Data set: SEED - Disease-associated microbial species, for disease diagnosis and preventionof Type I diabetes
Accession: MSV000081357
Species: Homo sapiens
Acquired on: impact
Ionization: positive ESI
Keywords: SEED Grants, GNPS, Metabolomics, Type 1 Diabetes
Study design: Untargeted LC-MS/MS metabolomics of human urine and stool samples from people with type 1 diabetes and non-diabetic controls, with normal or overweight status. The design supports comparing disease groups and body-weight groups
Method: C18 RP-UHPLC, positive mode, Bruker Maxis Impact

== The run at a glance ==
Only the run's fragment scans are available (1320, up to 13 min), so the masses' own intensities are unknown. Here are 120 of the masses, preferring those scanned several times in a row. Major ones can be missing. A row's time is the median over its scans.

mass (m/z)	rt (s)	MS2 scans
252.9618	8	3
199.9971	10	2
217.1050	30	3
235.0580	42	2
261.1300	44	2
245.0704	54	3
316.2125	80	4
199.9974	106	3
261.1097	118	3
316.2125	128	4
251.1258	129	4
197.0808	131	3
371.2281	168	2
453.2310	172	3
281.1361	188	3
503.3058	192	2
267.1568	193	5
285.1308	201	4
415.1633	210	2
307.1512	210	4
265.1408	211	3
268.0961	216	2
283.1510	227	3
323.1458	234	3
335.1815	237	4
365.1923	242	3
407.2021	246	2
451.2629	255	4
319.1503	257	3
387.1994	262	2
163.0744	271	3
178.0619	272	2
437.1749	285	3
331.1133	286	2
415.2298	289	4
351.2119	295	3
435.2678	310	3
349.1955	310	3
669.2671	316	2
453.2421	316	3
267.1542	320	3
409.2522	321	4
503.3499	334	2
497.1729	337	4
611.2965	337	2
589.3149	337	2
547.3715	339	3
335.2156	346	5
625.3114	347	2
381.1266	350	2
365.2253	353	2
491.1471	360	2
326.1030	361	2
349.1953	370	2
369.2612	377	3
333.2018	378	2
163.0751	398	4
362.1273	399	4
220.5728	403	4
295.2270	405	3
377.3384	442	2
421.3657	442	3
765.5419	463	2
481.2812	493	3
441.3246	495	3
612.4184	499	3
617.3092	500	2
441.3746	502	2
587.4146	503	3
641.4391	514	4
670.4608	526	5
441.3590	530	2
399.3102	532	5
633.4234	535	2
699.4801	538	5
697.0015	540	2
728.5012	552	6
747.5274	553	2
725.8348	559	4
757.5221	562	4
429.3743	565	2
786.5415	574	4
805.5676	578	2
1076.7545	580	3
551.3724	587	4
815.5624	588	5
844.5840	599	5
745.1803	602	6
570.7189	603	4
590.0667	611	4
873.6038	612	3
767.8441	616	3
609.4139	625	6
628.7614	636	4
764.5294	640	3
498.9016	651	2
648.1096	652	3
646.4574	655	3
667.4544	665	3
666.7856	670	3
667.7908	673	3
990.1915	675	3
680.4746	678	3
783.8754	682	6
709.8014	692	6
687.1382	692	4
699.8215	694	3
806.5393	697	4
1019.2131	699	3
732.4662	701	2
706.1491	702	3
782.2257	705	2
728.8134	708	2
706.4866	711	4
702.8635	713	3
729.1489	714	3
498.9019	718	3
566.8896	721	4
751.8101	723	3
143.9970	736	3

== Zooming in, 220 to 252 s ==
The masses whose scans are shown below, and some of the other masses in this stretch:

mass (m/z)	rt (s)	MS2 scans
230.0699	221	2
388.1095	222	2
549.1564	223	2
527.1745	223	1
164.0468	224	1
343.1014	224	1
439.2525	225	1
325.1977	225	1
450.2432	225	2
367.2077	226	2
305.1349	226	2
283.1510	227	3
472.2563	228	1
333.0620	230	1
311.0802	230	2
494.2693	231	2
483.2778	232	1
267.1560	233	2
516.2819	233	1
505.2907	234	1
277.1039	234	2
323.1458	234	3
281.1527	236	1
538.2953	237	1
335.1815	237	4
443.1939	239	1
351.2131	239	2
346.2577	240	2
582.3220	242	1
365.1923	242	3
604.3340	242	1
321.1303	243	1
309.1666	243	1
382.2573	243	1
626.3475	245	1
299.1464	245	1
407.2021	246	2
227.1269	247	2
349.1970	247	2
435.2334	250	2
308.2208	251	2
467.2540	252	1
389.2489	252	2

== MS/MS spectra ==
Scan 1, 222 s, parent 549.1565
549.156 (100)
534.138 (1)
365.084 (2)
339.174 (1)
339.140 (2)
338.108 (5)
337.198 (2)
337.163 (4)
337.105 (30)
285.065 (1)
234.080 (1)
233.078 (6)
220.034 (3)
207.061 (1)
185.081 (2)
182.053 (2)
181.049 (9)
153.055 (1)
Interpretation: [M+Na]+ of C24H30O13; a weak lead is COc1cc(C(=O)OCC2OC(Oc3cc(OC)c(OC)c(OC)c3)C(O)C(O)C2O)cc(OC)c1O or something close to it. Estimated probability 0.52. Likely class: Tannins. This ion alone may not settle the call.
Annotated peaks:
- 207.061 = C9H12NaO4+
- 337.105 = C18H18NaO5+
- 339.140 = C15H24NaO7+
- 549.156 = C24H30NaO13+ (precursor)

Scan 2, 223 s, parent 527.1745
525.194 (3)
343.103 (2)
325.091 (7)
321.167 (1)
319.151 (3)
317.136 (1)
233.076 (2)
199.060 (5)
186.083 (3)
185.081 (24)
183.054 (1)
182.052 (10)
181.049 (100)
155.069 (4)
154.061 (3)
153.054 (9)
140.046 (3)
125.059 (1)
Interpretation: Comes out with scan 1, and together they fit one molecule, C24H30O13, as [M+Na]+ there and [M+H]+ here. [M+H]+ of C24H30O13; a weak lead is COc1cc(C(=O)OCC2OC(Oc3cc(OC)c(OC)c(OC)c3)C(O)C(O)C2O)cc(OC)c1O or something close to it. Estimated probability 0.53. Likely class: Tannins.
Annotated peaks:
- 153.054 = C8H9O3+
- 181.049 = C9H9O4+
- 185.081 = C9H13O4+
- 199.060 = C9H11O5+
- 325.091 = C15H17O8+
Chance of each structure for C24H30O13 [M+H]+:
- 0.12 COc1cc(C(=O)OCC2OC(Oc3cc(OC)c(OC)c(OC)c3)C(O)C(O)C2O)cc(OC)c1O
- 0.04 COc1cc(OC)c(OC2OC(COC(=O)c3cc(OC)c(O)c(OC)c3)C(O)C(O)C2O)c(OC)c1 (in silico)
- 0.84 something else

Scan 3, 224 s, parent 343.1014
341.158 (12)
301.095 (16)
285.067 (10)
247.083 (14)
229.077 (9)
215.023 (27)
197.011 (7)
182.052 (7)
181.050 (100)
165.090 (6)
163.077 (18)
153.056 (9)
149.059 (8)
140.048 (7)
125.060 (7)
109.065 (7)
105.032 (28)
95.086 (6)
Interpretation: Likely formula C15H20O10 ([M+H-H2O]+, ion C15H19O9+). This scan alone may not settle the call. Estimated probability 0.74.
Annotated peaks:
- 95.086 = C7H11+
- 105.032 = C7H5O+
- 109.065 = C7H9O+
- 125.060 = C7H9O2+
- 149.059 = C9H9O2+
- 153.056 = C8H9O3+
- 163.077 = C10H11O2+
- 165.090 = C10H13O2+
- 181.050 = C9H9O4+
- 247.083 = C10H15O7+ (C5H4O2 lost)
- 301.095 = C13H17O8+ (C2H2O lost)
Chance of each structure for C15H20O10 [M+H-H2O]+:
- 0.24 COc1cc(C(=O)OCC2OC(O)C(O)C(O)C2O)cc(OC)c1O
- 0.07 Benzoic acid + 1O, 2MeO, O-Hex, COc1cc(C(=O)OC2OC(CO)C(O)C(O)C2O)cc(OC)c1O
- 0.04 COc1cc(C(=O)OC2C(O)OC(CO)C(O)C2O)cc(OC)c1O
- 0.03 COc1cc(C(=O)OC2C(O)C(O)OC(CO)C2O)cc(OC)c1O (in silico)
- 0.62 something else

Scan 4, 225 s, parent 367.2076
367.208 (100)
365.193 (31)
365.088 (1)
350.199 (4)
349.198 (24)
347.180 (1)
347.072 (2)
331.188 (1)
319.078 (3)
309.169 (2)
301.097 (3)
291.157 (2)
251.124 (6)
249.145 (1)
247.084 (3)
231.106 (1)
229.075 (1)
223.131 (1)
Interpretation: Precursor loses H2O to 349.198. Ranked ion formulas (unconfirmed): C15H31N2O8+, score 0.56; C18H32NaO6+, score 0.12. The first would be C15H30N2O8 as [M+H]+. Assuming C15H31N2O8+: assigned product ions: 349.198 C15H29N2O7+, 331.188 C15H27N2O6+, 309.169 C12H25N2O7+, 291.157 C12H23N2O6+, 251.124 C9H19N2O6+.

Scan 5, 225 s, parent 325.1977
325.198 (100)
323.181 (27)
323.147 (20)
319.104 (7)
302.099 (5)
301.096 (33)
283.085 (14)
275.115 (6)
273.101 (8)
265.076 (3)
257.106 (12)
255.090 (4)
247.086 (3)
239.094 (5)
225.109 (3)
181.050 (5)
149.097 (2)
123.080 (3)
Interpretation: Tentative composition C18H29O5+. This spectrum alone may not be enough to confirm it. Some main peaks are unassigned, so the spectrum may be mixed.

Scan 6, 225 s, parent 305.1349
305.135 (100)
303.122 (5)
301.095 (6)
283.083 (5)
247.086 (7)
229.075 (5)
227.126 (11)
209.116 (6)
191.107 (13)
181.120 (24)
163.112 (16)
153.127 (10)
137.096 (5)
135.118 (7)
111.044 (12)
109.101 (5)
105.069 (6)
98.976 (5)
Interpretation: By mass alone: 135.118 C10H15+.

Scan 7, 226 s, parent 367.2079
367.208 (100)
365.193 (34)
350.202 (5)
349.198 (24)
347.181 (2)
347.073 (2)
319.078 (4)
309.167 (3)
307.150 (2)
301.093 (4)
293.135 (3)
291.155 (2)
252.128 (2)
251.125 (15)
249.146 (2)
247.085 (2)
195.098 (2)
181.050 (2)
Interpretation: Tentative composition C18H32NaO6+. This scan alone may not settle the call.

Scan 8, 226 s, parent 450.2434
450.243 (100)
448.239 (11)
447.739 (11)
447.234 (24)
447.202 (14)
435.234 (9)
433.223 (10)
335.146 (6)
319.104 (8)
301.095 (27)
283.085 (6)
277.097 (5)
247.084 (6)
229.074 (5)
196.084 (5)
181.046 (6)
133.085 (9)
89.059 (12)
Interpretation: By mass alone: 89.059 C4H9O2+. Commonly read as 89.059 (polyethylene glycol unit), though other structures fit.

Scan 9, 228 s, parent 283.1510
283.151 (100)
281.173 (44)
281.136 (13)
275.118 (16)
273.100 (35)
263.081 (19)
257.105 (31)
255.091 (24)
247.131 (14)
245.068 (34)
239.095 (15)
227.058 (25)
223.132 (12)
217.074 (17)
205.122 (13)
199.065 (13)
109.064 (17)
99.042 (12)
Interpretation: Precursor loses 2 H2O to 247.131.

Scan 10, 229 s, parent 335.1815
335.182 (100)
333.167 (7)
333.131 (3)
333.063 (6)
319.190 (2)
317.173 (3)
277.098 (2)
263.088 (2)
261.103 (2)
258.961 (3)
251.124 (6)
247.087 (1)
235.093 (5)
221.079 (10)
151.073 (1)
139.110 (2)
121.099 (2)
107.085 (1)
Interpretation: Tentative composition C17H28NaO5+. This ion alone may not settle the call. Estimated probability 0.73.
Annotated peaks:
- 151.073 = C7H12NaO2+
- 221.079 = C10H14NaO4+
- 235.093 = C11H16NaO4+
- 251.124 = C12H20NaO4+ (C5H8O lost)
- 263.088 = C12H16NaO5+ (C5H12 lost)
- 317.173 = C17H26NaO4+ (H2O lost)
- 335.182 = C17H28NaO5+ (precursor)

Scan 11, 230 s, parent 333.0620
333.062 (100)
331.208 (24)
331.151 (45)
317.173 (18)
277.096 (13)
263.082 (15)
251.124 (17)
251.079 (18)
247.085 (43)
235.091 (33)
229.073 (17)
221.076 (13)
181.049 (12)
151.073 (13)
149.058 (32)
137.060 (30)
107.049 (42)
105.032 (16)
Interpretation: Tentative composition C12H14N4NaO4S+. This scan alone may not settle the call. Estimated probability 0.73.
Annotated peaks:
- 107.049 = C7H7O+
- 137.060 = C8H9O2+
- 247.085 = C11H11N4O3+ (CH3NaOS lost)
- 251.079 = C10H11N4O4+ (C2H3NaS lost)
- 277.096 = C12H13N4O4+ (HNaS lost)
- 333.062 = C12H14N4NaO4S+ (precursor)

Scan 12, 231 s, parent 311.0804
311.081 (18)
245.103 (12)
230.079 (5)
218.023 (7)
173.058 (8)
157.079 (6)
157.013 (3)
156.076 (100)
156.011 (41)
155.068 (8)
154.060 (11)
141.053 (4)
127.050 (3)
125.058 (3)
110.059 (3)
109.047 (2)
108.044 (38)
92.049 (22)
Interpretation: [M+H]+ of C12H14N4O4S, probably Sulfadimethoxine, COc1cc(NS(=O)(=O)c2ccc(N)cc2)nc(OC)n1. Estimated probability 0.79. Likely class: Benzene and substituted derivatives.
Annotated peaks:
- 92.049 = C6H6N+ from *c1ccc(N)cc1
- 108.044 = C6H6NO+
- 154.060 = C6H8N3O2+ from *Nc1cc(OC)nc(OC)n1
- 156.011 = C6H6NO2S+ from *S(=O)(=O)c1ccc(N)cc1
- 156.076 = C6H10N3O2+ from *Nc1cc(OC)nc(OC)n1
- 218.023 = C6H8N3O4S+ from *S(=O)(=O)Nc1cc(OC)nc(OC)n1
- 245.103 = C12H13N4O2+ (H2O2S lost)
- 311.081 = C12H15N4O4S+ (precursor)
Chance of each structure for C12H14N4O4S [M+H]+:
- 0.79 Sulfadimethoxine, COc1cc(NS(=O)(=O)c2ccc(N)cc2)nc(OC)n1
- 0.09 sulphamoprine, COc1cc(OC)nc(NS(=O)(=O)c2ccc(N)cc2)n1
- 0.05 Sulfadoxine, COc1ncnc(NS(=O)(=O)c2ccc(N)cc2)c1OC
- 0.07 something else

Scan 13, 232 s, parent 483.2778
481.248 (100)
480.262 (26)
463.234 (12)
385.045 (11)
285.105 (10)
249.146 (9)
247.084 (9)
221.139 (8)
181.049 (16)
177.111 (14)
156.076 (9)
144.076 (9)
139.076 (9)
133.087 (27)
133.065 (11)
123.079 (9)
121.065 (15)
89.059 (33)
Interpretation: By mass alone: 89.059 C4H9O2+. Commonly read as 89.059 (polyethylene glycol unit), though other structures fit.

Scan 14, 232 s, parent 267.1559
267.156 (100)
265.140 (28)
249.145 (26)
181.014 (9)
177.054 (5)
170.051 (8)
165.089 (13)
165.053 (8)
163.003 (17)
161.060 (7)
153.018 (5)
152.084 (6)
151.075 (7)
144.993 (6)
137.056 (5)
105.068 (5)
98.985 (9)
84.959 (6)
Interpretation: Tentative composition C13H24NaO4+. This scan alone may not settle the call.

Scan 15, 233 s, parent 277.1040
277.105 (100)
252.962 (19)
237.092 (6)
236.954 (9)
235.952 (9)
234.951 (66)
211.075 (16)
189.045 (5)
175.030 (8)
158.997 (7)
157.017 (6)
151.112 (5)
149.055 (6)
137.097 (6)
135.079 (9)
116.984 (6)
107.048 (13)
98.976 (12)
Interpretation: Reads as inorganic or metal-containing ion. This scan alone may not settle the call. Estimated probability 0.77.

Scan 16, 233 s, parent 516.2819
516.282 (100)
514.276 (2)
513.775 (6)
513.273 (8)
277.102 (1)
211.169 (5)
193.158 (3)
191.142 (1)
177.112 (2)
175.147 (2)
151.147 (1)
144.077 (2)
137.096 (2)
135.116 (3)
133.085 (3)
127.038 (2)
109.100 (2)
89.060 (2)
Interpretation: By mass alone: 89.060 C4H9O2+. Commonly read as 89.060 (polyethylene glycol unit), though other structures fit.

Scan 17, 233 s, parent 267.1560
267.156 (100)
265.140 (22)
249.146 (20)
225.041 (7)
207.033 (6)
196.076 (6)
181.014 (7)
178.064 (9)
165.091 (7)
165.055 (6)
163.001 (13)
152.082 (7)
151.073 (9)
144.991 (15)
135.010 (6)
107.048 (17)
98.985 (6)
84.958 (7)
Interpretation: Tentative composition C13H24NaO4+. This scan alone may not settle the call.

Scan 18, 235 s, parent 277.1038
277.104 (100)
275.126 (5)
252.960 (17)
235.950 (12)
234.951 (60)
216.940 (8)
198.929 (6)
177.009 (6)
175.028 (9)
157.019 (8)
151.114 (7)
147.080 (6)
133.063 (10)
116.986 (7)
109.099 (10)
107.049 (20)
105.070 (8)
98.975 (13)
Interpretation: Reads as inorganic or metal-containing ion. This scan alone may not settle the call. Estimated probability 0.76.

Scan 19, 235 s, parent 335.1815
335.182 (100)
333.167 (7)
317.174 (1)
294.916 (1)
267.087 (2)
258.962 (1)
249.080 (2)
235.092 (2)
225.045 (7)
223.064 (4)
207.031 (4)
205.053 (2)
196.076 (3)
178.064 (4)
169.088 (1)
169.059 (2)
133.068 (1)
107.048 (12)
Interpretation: Tentative composition C17H28NaO5+. This ion alone may not settle the call.

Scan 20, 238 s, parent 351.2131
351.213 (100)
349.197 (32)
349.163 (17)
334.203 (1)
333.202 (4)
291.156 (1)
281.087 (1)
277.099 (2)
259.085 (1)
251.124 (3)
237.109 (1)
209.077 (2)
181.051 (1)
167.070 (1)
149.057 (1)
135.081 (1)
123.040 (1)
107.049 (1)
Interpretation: Likely formula C18H32O5 ([M+Na]+, ion C18H32NaO5+).

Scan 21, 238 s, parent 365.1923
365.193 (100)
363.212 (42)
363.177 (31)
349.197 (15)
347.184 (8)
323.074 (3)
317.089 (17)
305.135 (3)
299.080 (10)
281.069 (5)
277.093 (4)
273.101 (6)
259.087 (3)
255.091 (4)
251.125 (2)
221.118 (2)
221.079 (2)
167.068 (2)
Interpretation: Tentative composition C16H33N2O3S2+. This scan alone may not settle the call.

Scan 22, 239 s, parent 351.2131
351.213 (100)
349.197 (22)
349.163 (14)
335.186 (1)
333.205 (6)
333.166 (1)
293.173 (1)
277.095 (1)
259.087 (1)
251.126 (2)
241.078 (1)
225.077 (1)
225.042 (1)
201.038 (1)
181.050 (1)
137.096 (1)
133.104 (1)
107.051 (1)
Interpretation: Tentative composition C18H32NaO5+.

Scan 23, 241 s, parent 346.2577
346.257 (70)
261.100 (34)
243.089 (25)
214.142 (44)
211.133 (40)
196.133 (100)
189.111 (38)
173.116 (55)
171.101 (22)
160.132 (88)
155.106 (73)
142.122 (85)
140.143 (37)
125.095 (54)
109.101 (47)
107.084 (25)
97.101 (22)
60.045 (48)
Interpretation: Comes out with scan 20, and the two masses fit one molecule, C18H32O5, as [M+Na]+ there and [M+NH4]+ here. The ion is then C18H36NO5+.
Annotated peaks:
- 60.045 = C2H6NO+
- 97.101 = C7H13+
- 107.084 = C8H11+
- 109.101 = C8H13+
- 125.095 = C8H13O+
- 140.143 = C9H18N+
- 142.122 = C8H16NO+
- 155.106 = C9H15O2+
- 160.132 = C8H18NO2+
- 171.101 = C9H15O3+
- 173.116 = C9H17O3+
- 189.111 = C9H17O4+
- 214.142 = C11H20NO3+
- 346.257 = C18H36NO5+ (precursor)

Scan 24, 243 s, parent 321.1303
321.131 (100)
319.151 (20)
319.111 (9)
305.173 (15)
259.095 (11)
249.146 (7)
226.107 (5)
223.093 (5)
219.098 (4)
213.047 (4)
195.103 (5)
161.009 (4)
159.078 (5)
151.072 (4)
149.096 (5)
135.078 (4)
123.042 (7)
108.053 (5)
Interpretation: Precursor loses C6H10O5 to 159.078.

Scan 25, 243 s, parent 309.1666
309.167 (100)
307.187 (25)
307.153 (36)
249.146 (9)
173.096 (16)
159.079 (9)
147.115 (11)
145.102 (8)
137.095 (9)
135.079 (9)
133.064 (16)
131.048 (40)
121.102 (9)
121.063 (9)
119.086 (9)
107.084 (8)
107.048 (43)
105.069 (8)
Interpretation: Precursor loses C2H4O2 to 249.146, C6H10O5 to 147.115.

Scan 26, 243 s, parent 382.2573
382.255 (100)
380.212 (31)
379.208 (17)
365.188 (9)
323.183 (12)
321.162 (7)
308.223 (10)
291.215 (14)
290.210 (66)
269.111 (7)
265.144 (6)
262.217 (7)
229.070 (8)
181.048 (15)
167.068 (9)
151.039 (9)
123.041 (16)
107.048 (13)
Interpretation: Likely formula C21H35NO5 ([M+H]+, ion C21H36NO5+). This scan alone may not settle the call. Estimated probability 0.80.
Annotated peaks:
- 107.048 = C7H7O+
- 151.039 = C8H7O3+
- 181.048 = C9H9O4+
- 262.217 = C17H28NO+
- 265.144 = C15H21O4+
- 290.210 = C18H28NO2+ (C3H8O3 lost)
- 308.223 = C18H30NO3+ (C3H6O2 lost)
- 323.183 = C18H27O5+ (C3H9N lost)
- 382.255 = C21H36NO5+ (precursor)

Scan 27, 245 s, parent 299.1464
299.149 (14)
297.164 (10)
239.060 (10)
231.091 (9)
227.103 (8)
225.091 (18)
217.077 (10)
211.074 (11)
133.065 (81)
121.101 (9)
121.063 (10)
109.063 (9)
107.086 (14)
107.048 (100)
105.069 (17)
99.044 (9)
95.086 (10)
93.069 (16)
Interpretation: By mass alone: 95.086 C7H11+.

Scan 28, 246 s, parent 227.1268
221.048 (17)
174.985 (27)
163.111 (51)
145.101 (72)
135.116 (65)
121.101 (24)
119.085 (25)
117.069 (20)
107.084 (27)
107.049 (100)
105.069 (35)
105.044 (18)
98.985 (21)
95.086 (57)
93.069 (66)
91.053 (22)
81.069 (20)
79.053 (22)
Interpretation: Likely formula C12H18O4 ([M+H]+, ion C12H19O4+). Estimated probability 0.76.
Annotated peaks:
- 79.053 = C6H7+
- 81.069 = C6H9+
- 91.053 = C7H7+
- 93.069 = C7H9+
- 95.086 = C7H11+
- 105.069 = C8H9+
- 107.049 = C7H7O+
- 107.084 = C8H11+
- 117.069 = C9H9+
- 119.085 = C9H11+
- 121.101 = C9H13+
- 135.116 = C10H15+ (C2H4O4 lost)
- 145.101 = C11H13+
- 163.111 = C11H15O+ (CH2O2 + H2O lost)

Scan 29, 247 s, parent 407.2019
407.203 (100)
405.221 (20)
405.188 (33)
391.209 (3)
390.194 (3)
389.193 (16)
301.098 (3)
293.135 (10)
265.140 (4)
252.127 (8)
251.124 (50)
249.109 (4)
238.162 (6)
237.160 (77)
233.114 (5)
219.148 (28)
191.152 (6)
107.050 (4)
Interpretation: Likely formula C20H32O7 ([M+Na]+, ion C20H32NaO7+). Estimated probability 0.83.
Annotated peaks:
- 107.050 = C7H7O+
- 233.114 = C12H18NaO3+
- 249.109 = C12H18NaO4+
- 251.124 = C12H20NaO4+
- 265.140 = C13H22NaO4+
- 389.193 = C20H30NaO6+ (H2O lost)
- 407.203 = C20H32NaO7+ (precursor)

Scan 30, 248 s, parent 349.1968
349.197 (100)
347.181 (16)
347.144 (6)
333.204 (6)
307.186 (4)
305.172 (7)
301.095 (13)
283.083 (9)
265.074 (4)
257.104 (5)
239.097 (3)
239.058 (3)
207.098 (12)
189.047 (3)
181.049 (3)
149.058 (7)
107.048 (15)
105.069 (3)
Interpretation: Precursor loses C2H2O to 307.186.

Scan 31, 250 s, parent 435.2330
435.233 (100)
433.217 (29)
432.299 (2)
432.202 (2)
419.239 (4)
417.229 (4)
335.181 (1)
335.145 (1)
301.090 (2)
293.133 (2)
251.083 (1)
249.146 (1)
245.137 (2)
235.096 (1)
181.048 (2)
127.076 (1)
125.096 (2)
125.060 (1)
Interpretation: Ranked ion formulas (unconfirmed): C19H35N2O9+, score 0.16; C23H35N2O4S+, score 0.11.

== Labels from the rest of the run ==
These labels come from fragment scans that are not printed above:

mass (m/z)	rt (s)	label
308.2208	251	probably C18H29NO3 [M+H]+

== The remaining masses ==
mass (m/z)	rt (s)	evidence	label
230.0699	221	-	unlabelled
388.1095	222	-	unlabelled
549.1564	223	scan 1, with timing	probably [M+Na]+ of the molecule that gives 527.1745 (C24H30O13)
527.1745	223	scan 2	tentatively COc1cc(C(=O)OCC2OC(Oc3cc(OC)c(OC)c(OC)c3)C(O)C(O)C2O)cc(OC)c1O or an isomer, C24H30O13 [M+H]+
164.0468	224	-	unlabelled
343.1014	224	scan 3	probably C15H20O10 [M+H-H2O]+
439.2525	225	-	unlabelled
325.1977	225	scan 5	tentatively C18H29O5+ (the spectrum may be mixed)
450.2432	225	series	probably a PEG-type polymer or detergent, in a series 44.026 Da apart in neutral mass
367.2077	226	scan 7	tentatively C18H32NaO6+
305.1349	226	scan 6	unlabelled
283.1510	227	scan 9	unlabelled
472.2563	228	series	probably a PEG-type polymer or detergent, in a series 44.026 Da apart in neutral mass
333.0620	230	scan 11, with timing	probably [M+Na]+ of the molecule that gives 311.0802 (likely Sulfadimethoxine), often an added standard
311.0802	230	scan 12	likely Sulfadimethoxine, C12H14N4O4S [M+H]+, often an added standard
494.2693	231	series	probably a PEG-type polymer or detergent, in a series 44.026 Da apart in neutral mass
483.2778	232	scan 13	unlabelled
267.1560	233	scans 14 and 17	tentatively C13H24NaO4+
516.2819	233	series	probably a PEG-type polymer or detergent, in a series 44.026 Da apart in neutral mass
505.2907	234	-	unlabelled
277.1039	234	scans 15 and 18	probably an inorganic or metal-containing ion
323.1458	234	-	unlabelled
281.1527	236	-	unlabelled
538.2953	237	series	probably a PEG-type polymer or detergent, in a series 44.026 Da apart in neutral mass
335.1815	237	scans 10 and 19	tentatively C17H28NaO5+
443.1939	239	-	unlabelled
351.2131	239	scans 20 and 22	probably C18H32O5 [M+Na]+
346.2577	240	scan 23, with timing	probably [M+NH4]+ of the molecule that gives 351.2131 (C18H32O5)
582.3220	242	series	probably a PEG-type polymer or detergent, in a series 44.026 Da apart in neutral mass
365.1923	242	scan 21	tentatively C16H33N2O3S2+
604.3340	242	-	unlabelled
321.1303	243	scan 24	unlabelled
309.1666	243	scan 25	unlabelled
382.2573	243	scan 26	probably C21H35NO5 [M+H]+
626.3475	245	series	probably a PEG-type polymer or detergent, in a series 44.026 Da apart in neutral mass
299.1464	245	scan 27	unlabelled
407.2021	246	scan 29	probably C20H32O7 [M+Na]+
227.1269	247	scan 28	probably C12H18O4 [M+H]+
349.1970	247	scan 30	unlabelled
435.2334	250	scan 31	unlabelled
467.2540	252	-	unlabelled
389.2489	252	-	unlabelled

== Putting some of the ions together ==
- At 223 s, 2 masses probably come from one molecule, tentatively COc1cc(C(=O)OCC2OC(Oc3cc(OC)c(OC)c(OC)c3)C(O)C(O)C2O)cc(OC)c1O or an isomer (C24H30O13): 527.1745 [M+H]+ and 549.1564 [M+Na]+.
- At 230 s, 2 masses probably come from one molecule, likely Sulfadimethoxine (C12H14N4O4S), often an added standard: 311.0802 [M+H]+ and 333.0620 [M+Na]+.
- At 239 s, 2 masses probably come from one molecule, C18H32O5: 351.2131 [M+Na]+ and 346.2577 [M+NH4]+.